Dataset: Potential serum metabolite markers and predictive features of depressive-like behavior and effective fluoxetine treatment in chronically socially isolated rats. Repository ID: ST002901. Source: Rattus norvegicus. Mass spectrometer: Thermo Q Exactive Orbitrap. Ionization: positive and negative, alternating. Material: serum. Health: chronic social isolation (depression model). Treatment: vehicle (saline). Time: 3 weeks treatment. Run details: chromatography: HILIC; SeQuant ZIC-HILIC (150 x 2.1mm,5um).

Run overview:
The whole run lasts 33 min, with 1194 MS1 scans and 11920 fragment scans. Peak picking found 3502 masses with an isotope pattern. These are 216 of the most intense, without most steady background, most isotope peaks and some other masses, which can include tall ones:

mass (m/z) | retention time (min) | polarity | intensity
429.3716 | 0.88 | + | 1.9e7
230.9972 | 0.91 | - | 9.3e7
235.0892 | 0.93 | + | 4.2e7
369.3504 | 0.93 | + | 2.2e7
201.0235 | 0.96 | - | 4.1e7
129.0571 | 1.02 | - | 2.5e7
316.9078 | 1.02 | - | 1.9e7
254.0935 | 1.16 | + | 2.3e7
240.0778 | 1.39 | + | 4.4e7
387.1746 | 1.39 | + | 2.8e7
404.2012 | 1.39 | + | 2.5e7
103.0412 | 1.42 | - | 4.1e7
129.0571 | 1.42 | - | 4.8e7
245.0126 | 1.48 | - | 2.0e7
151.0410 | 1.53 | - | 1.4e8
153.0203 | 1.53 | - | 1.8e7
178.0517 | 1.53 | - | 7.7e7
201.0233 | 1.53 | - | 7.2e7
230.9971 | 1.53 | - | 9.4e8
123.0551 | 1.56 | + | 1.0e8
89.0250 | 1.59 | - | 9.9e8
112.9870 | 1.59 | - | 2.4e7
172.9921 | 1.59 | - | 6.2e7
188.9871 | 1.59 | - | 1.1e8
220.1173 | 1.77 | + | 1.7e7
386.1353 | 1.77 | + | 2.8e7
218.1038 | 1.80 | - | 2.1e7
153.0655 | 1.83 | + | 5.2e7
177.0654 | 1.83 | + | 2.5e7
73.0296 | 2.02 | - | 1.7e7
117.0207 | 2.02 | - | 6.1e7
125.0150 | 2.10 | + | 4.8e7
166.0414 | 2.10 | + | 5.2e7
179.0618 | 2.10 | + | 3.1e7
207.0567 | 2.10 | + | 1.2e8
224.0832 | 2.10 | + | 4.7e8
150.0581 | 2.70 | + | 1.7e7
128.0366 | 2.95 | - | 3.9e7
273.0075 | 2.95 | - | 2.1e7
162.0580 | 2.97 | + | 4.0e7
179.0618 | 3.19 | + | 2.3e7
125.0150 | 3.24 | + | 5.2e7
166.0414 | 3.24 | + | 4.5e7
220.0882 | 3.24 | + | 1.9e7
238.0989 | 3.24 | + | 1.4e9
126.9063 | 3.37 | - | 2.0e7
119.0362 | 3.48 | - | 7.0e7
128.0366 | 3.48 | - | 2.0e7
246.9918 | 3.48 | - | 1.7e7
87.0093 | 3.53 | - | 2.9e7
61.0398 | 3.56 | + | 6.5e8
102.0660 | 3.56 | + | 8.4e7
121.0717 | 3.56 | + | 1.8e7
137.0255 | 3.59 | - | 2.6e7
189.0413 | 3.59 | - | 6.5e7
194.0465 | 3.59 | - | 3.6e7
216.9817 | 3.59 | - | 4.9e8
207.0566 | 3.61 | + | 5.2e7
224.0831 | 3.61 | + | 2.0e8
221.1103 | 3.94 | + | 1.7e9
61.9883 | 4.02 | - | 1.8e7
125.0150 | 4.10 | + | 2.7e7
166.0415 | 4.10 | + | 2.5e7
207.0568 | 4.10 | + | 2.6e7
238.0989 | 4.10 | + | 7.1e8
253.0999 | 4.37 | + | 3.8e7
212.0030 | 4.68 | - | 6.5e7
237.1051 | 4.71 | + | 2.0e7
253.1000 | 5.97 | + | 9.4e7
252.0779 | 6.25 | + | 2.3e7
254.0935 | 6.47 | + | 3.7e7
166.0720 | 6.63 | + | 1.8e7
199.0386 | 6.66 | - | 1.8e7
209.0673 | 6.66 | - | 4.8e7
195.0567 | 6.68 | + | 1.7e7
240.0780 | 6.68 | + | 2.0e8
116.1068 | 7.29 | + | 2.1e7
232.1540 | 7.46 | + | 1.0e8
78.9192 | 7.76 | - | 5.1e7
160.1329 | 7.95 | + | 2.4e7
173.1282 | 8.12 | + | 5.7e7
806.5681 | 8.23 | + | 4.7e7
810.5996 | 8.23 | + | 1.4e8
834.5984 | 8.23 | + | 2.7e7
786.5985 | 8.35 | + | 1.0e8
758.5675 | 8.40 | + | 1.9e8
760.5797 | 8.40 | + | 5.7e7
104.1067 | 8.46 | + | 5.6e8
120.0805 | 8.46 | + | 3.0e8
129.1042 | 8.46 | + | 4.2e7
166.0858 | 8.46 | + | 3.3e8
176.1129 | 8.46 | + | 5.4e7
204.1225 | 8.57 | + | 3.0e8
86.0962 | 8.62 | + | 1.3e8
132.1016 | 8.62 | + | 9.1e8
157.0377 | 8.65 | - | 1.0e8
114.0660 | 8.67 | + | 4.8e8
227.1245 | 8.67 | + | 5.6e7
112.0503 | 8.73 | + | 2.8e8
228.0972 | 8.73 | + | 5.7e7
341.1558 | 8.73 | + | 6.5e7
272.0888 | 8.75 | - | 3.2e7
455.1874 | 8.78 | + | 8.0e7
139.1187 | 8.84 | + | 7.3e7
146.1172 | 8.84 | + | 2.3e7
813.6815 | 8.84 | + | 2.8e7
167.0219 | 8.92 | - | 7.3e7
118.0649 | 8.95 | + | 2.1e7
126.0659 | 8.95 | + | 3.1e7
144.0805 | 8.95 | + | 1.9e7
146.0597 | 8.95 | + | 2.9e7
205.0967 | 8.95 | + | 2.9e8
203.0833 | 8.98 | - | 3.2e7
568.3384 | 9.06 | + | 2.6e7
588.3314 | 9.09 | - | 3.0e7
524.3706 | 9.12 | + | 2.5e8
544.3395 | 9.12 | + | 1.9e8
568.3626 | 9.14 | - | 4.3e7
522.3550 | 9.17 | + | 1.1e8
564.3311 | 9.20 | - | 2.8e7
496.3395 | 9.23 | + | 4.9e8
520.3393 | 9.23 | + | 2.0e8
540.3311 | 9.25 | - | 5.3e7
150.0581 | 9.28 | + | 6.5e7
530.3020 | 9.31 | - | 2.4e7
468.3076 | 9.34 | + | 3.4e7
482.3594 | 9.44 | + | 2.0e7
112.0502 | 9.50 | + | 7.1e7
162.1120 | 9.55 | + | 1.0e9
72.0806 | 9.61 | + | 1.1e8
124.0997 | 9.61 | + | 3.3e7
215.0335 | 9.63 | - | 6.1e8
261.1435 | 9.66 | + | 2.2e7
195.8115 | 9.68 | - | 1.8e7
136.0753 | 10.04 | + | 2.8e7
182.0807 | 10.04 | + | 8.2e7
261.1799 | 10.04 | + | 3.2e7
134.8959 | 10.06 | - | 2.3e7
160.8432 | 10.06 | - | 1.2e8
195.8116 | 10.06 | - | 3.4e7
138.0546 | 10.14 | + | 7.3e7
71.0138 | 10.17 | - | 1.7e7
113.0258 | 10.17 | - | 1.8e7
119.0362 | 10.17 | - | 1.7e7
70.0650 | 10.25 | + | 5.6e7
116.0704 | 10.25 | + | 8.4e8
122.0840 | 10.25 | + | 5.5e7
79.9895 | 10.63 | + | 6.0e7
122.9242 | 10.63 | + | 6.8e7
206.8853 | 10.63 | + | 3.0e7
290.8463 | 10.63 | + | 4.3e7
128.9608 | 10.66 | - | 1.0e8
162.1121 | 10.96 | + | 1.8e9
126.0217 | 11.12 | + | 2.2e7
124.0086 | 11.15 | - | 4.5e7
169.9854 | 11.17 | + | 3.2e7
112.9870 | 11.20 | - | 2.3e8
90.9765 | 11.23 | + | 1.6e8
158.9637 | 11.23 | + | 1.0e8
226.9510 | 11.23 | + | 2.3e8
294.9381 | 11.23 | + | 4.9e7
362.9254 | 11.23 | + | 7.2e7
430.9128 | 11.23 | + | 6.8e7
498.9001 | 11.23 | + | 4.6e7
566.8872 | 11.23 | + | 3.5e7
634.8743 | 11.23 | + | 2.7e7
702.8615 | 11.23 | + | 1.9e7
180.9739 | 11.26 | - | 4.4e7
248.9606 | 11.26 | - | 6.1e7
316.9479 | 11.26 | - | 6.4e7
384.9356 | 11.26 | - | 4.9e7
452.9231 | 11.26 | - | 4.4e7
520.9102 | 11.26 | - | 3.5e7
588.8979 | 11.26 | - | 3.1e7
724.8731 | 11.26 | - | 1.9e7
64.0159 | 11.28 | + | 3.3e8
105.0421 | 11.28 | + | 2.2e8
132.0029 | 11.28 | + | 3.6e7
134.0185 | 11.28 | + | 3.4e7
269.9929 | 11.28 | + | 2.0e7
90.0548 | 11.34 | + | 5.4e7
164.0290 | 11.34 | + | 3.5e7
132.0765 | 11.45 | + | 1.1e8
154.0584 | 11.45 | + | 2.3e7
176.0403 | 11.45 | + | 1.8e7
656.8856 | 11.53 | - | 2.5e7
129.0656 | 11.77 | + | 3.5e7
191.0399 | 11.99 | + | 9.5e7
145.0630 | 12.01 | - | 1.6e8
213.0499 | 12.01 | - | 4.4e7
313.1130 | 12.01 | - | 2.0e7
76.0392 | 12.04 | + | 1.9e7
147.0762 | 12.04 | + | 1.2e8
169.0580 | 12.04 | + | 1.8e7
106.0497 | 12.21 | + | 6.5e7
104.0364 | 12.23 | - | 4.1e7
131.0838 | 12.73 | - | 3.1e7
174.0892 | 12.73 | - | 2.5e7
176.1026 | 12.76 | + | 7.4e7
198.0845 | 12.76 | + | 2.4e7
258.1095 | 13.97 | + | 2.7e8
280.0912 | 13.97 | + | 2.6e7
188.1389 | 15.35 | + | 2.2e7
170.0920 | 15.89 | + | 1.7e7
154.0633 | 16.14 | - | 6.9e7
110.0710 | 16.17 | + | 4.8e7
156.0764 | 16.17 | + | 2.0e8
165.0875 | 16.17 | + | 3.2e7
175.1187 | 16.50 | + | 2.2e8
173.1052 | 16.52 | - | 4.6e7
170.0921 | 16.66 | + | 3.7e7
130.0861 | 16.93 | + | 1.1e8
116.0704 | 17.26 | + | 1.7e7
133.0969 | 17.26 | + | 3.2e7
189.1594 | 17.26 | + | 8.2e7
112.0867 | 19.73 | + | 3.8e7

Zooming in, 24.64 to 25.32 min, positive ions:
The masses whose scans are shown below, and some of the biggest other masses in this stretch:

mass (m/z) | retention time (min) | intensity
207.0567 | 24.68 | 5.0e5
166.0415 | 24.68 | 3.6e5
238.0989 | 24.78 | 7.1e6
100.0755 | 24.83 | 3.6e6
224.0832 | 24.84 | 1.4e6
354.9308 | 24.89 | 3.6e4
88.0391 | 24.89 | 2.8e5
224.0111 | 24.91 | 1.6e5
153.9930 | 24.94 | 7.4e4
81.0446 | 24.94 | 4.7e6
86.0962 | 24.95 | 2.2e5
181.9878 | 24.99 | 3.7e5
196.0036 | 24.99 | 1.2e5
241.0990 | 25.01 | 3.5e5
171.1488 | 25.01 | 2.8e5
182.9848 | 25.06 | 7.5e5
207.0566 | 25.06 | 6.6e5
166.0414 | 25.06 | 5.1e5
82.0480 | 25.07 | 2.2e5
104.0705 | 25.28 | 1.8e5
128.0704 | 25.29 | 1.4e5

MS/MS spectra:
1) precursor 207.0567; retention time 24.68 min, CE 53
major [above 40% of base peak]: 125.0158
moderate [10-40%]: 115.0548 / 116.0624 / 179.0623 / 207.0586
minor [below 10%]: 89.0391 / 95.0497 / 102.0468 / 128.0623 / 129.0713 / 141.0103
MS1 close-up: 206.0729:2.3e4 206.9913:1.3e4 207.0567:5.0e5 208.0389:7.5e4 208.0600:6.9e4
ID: Composition C12H12ClO+; not identified further.
Assigned peaks:
  89.0391 C7H5+
  95.0497 C6H7O+
  115.0548 C9H7+
  116.0624 C9H8+•
  125.0158 C7H6Cl+
  129.0713 C10H9+
  141.0103 C7H6ClO+
  179.0623 C11H12Cl+
  207.0586 precursor

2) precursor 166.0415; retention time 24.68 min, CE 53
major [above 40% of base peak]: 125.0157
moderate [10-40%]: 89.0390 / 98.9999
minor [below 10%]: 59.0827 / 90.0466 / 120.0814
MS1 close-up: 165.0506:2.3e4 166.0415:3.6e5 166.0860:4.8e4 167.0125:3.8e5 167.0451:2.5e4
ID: Composition C9H9ClN+; not identified further.
Assigned peaks:
  89.0390 C7H5+
  98.9999 C5H4Cl+
  125.0157 C7H6Cl+

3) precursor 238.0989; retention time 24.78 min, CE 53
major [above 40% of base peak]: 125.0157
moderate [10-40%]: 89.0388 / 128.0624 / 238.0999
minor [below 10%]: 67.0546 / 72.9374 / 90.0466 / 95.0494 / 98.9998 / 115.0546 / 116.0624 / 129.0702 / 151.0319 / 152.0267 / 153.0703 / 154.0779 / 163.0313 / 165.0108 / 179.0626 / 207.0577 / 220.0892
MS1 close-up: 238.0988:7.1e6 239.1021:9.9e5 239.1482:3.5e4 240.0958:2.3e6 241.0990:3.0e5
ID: Putatively Ketamine (C13H16ClNO, [M+H]+): CNC1(c2ccccc2Cl)CCCCC1=O.
Assigned peaks:
  67.0546 C5H7+
  89.0388 C7H5+
  98.9998 C5H4Cl+
  115.0546 C9H7+
  125.0157 C7H6Cl+ chlorobenzyl
  128.0624 C10H8+•
  129.0702 C10H9+
  151.0319 C9H8Cl+
  152.0267 C8H7ClN+
  163.0313 C10H8Cl+
  165.0108 C9H6ClO+
  238.0999 precursor

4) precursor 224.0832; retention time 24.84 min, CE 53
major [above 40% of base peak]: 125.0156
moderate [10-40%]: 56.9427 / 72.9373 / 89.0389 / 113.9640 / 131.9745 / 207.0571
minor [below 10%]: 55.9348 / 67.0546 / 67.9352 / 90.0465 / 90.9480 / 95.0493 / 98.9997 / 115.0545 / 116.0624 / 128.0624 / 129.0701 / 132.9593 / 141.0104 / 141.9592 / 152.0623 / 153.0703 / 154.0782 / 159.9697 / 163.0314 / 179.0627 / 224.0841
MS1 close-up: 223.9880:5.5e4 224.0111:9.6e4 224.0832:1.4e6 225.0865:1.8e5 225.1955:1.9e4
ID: Composition C12H15ClNO+; not identified further. Class: Benzene and substituted derivatives.
Assigned peaks:
  67.0546 C5H7+
  89.0389 C7H5+
  98.9997 C5H4Cl+
  115.0545 C9H7+
  125.0156 C7H6Cl+
  129.0701 C10H9+
  163.0314 C10H8Cl+
  179.0627 C11H12Cl+
  207.0571 C12H12ClO+
  224.0841 precursor

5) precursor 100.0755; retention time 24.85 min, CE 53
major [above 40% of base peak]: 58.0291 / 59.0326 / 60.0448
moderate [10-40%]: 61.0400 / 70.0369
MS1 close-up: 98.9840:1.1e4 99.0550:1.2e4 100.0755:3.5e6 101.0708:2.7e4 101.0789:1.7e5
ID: Composition C5H10NO+; not identified further.
Assigned peaks:
  58.0291 C2H4NO+
  60.0448 C2H6NO+

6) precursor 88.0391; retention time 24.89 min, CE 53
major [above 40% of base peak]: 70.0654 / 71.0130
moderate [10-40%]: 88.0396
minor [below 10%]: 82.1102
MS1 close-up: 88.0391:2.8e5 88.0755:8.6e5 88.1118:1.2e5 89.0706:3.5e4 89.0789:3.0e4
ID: Composition C3H6NO2+; not identified further.
Assigned peaks:
  71.0130 C3H3O2+
  88.0396 precursor

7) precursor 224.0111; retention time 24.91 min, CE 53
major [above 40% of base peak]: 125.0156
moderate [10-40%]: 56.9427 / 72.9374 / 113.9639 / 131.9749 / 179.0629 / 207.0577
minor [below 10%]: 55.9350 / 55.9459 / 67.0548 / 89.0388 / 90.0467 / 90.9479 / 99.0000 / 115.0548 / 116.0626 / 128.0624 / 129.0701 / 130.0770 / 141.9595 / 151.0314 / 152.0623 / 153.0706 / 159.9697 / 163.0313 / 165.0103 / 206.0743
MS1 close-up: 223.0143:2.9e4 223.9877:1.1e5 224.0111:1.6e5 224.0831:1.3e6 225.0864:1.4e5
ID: Unknown. The spectrum may be mixed.

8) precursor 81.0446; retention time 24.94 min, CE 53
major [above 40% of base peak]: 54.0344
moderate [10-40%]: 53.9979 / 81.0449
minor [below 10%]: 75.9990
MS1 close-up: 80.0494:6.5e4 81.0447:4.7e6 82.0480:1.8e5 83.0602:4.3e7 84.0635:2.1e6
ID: Ion C4H5N2+, likely [M+H]+ of C4H4N2; structure open.
Assigned peaks:
  54.0344 C3H4N+
  81.0449 precursor
Chance of each structure for C4H4N2 [M+H]+:
  Pyrimidine, c1cncnc1, p=37%
  Pyrazine, c1cnccn1, p=27%
  Pyridazine, c1ccnnc1, p=10%
  something else, p=26%

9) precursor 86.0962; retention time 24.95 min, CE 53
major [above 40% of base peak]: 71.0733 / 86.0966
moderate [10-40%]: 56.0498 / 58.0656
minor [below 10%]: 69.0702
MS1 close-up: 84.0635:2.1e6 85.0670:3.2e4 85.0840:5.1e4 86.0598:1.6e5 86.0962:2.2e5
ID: Composition C5H12N+; not identified further. Class: Organonitrogen compounds.
Assigned peaks:
  56.0498 C3H6N+
  58.0656 C3H8N+
  69.0702 C5H9+
  86.0966 precursor

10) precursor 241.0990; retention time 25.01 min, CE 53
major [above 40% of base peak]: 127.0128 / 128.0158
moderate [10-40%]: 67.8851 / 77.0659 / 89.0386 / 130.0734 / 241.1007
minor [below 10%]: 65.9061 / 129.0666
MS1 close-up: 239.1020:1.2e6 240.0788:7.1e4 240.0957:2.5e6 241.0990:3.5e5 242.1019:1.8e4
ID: Not annotated.

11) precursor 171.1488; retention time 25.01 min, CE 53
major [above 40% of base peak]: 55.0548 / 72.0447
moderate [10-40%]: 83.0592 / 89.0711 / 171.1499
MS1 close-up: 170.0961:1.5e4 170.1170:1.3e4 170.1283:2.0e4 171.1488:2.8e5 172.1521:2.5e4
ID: Ion C9H19N2O+, likely [M+H]+ of C9H18N2O; structure open.
Assigned peaks:
  55.0548 C4H7+
  72.0447 C3H6NO+
  89.0711 C3H9N2O+
  171.1499 precursor
Chance of each structure for C9H18N2O [M+H]+:
  3-Cyclohexyl-1,1-dimethylurea, CN(C)C(=O)NC1CCCCC1, p=33%
  N,N,4,4,6-pentamethyl-5,6-dihydro-1,3-oxazin-2-amine, CC1CC(C)(C)N=C(N(C)C)O1, p=5%
  something else, p=62%

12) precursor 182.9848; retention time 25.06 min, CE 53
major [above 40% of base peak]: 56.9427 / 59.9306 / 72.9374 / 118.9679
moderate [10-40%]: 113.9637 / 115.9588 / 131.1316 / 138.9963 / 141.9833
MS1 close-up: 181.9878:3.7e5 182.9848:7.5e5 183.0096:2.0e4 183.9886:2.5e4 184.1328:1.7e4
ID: Likely inorganic or metal-containing ion.

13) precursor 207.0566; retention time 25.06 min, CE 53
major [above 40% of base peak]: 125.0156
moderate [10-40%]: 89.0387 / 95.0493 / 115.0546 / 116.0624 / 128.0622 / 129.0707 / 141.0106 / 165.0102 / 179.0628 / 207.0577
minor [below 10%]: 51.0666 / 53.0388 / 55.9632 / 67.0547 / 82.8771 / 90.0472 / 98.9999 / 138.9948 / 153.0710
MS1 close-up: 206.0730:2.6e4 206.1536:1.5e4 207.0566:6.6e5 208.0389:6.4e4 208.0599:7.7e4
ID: Composition C12H12ClO+; not identified further.
Assigned peaks:
  53.0388 C4H5+
  67.0547 C5H7+
  89.0387 C7H5+
  95.0493 C6H7O+
  98.9999 C5H4Cl+
  115.0546 C9H7+
  116.0624 C9H8+•
  125.0156 C7H6Cl+
  128.0622 C10H8+•
  129.0707 C10H9+
  138.9948 C7H4ClO+
  141.0106 C7H6ClO+
  153.0710 C12H9+
  165.0102 C9H6ClO+
  179.0628 C11H12Cl+
  207.0577 precursor
Chance of each structure for C12H13ClO2 [M+H-H2O]+:
  2-(2-chlorophenyl)-2-hydroxycyclohexan-1-one, O=C1CCCCC1(O)c1ccccc1Cl, p=15%
  something else, p=85%

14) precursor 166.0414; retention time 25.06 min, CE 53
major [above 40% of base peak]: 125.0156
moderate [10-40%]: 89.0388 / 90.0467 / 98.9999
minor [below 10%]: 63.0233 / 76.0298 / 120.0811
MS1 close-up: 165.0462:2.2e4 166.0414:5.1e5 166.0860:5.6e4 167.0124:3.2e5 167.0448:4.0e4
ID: Composition C9H9ClN+; not identified further.
Assigned peaks:
  63.0233 C5H3+
  89.0388 C7H5+
  90.0467 C7H6+•
  98.9999 C5H4Cl+
  125.0156 C7H6Cl+

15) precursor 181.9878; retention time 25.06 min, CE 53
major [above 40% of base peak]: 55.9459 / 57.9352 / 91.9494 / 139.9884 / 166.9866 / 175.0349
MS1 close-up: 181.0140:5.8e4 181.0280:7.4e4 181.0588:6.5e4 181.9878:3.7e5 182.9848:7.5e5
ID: Likely inorganic or metal-containing ion.

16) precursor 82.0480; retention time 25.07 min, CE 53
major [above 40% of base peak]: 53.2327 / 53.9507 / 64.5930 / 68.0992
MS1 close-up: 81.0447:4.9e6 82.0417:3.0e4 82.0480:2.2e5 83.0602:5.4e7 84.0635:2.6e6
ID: Composition C4H5N2+; not identified further. What was isolated is the M+1 isotope of that ion.

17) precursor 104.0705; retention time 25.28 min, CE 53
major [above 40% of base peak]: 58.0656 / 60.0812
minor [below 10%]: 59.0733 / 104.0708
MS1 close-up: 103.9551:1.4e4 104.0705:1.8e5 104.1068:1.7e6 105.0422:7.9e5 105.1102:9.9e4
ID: Ion C4H10NO2+, likely [M+H]+ of C4H9NO2; structure open. The spectrum may be mixed.
Assigned peaks:
  58.0656 C3H8N+
  60.0812 C3H10N+
  104.0708 precursor

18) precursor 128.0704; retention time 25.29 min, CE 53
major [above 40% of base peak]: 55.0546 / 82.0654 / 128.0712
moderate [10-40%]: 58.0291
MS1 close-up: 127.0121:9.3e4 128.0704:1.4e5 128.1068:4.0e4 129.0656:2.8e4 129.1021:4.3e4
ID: Ion C6H10NO2+, likely [M+H]+ of C6H9NO2; structure open.
Assigned peaks:
  55.0546 C4H7+
  58.0291 C2H4NO+
  82.0654 C5H8N+
  128.0712 precursor
Chance of each structure for C6H9NO2 [M+H]+:
  2,3,4,5-tetrahydropyridine-2-carboxylic acid, O=C(O)C1CCCC=N1, p=20%
  4-Methylene-proline, C=C1CNC(C(=O)O)C1, p=11%
  4-methyl-2-pyrroline-5-carboxylic acid, CC1C=CNC1C(=O)O, p=6%
  something else, p=63%

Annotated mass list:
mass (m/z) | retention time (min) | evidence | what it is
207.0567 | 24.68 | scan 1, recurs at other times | C12H12ClO+ (perhaps background, or a peak's tail)
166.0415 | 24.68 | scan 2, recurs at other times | C9H9ClN+ (perhaps background, or a peak's tail)
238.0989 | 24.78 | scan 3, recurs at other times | putatively Ketamine, C13H16ClNO [M+H]+ (perhaps background, or a peak's tail)
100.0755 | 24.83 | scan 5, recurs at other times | C5H10NO+ (perhaps background, or a peak's tail)
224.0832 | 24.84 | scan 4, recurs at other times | C12H15ClNO+ (perhaps background, or a peak's tail)
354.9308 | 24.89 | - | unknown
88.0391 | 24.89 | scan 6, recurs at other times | C3H6NO2+ (perhaps background, or a peak's tail)
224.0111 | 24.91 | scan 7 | unknown
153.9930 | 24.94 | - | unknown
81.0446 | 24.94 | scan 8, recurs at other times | probably C4H4N2 [M+H]+ (perhaps background, or a peak's tail)
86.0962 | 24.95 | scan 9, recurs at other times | C5H12N+ (perhaps background, or a peak's tail)
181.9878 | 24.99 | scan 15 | probably an inorganic or metal-containing ion
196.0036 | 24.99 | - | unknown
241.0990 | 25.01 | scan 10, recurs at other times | unknown (perhaps background, or a peak's tail)
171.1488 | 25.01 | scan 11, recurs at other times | probably C9H18N2O [M+H]+ (perhaps background, or a peak's tail)
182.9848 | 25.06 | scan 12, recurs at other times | probably an inorganic or metal-containing ion (perhaps background, or a peak's tail)
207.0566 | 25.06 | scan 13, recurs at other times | C12H12ClO+ (perhaps background, or a peak's tail)
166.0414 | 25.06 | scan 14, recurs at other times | C9H9ClN+ (perhaps background, or a peak's tail)
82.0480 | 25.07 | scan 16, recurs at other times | perhaps an isotope peak of C4H5N2+ (perhaps background, or a peak's tail)
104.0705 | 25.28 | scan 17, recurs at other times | probably C4H9NO2 [M+H]+ (the spectrum may be mixed) (perhaps background, or a peak's tail)
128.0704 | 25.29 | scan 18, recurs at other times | probably C6H9NO2 [M+H]+ (perhaps background, or a peak's tail)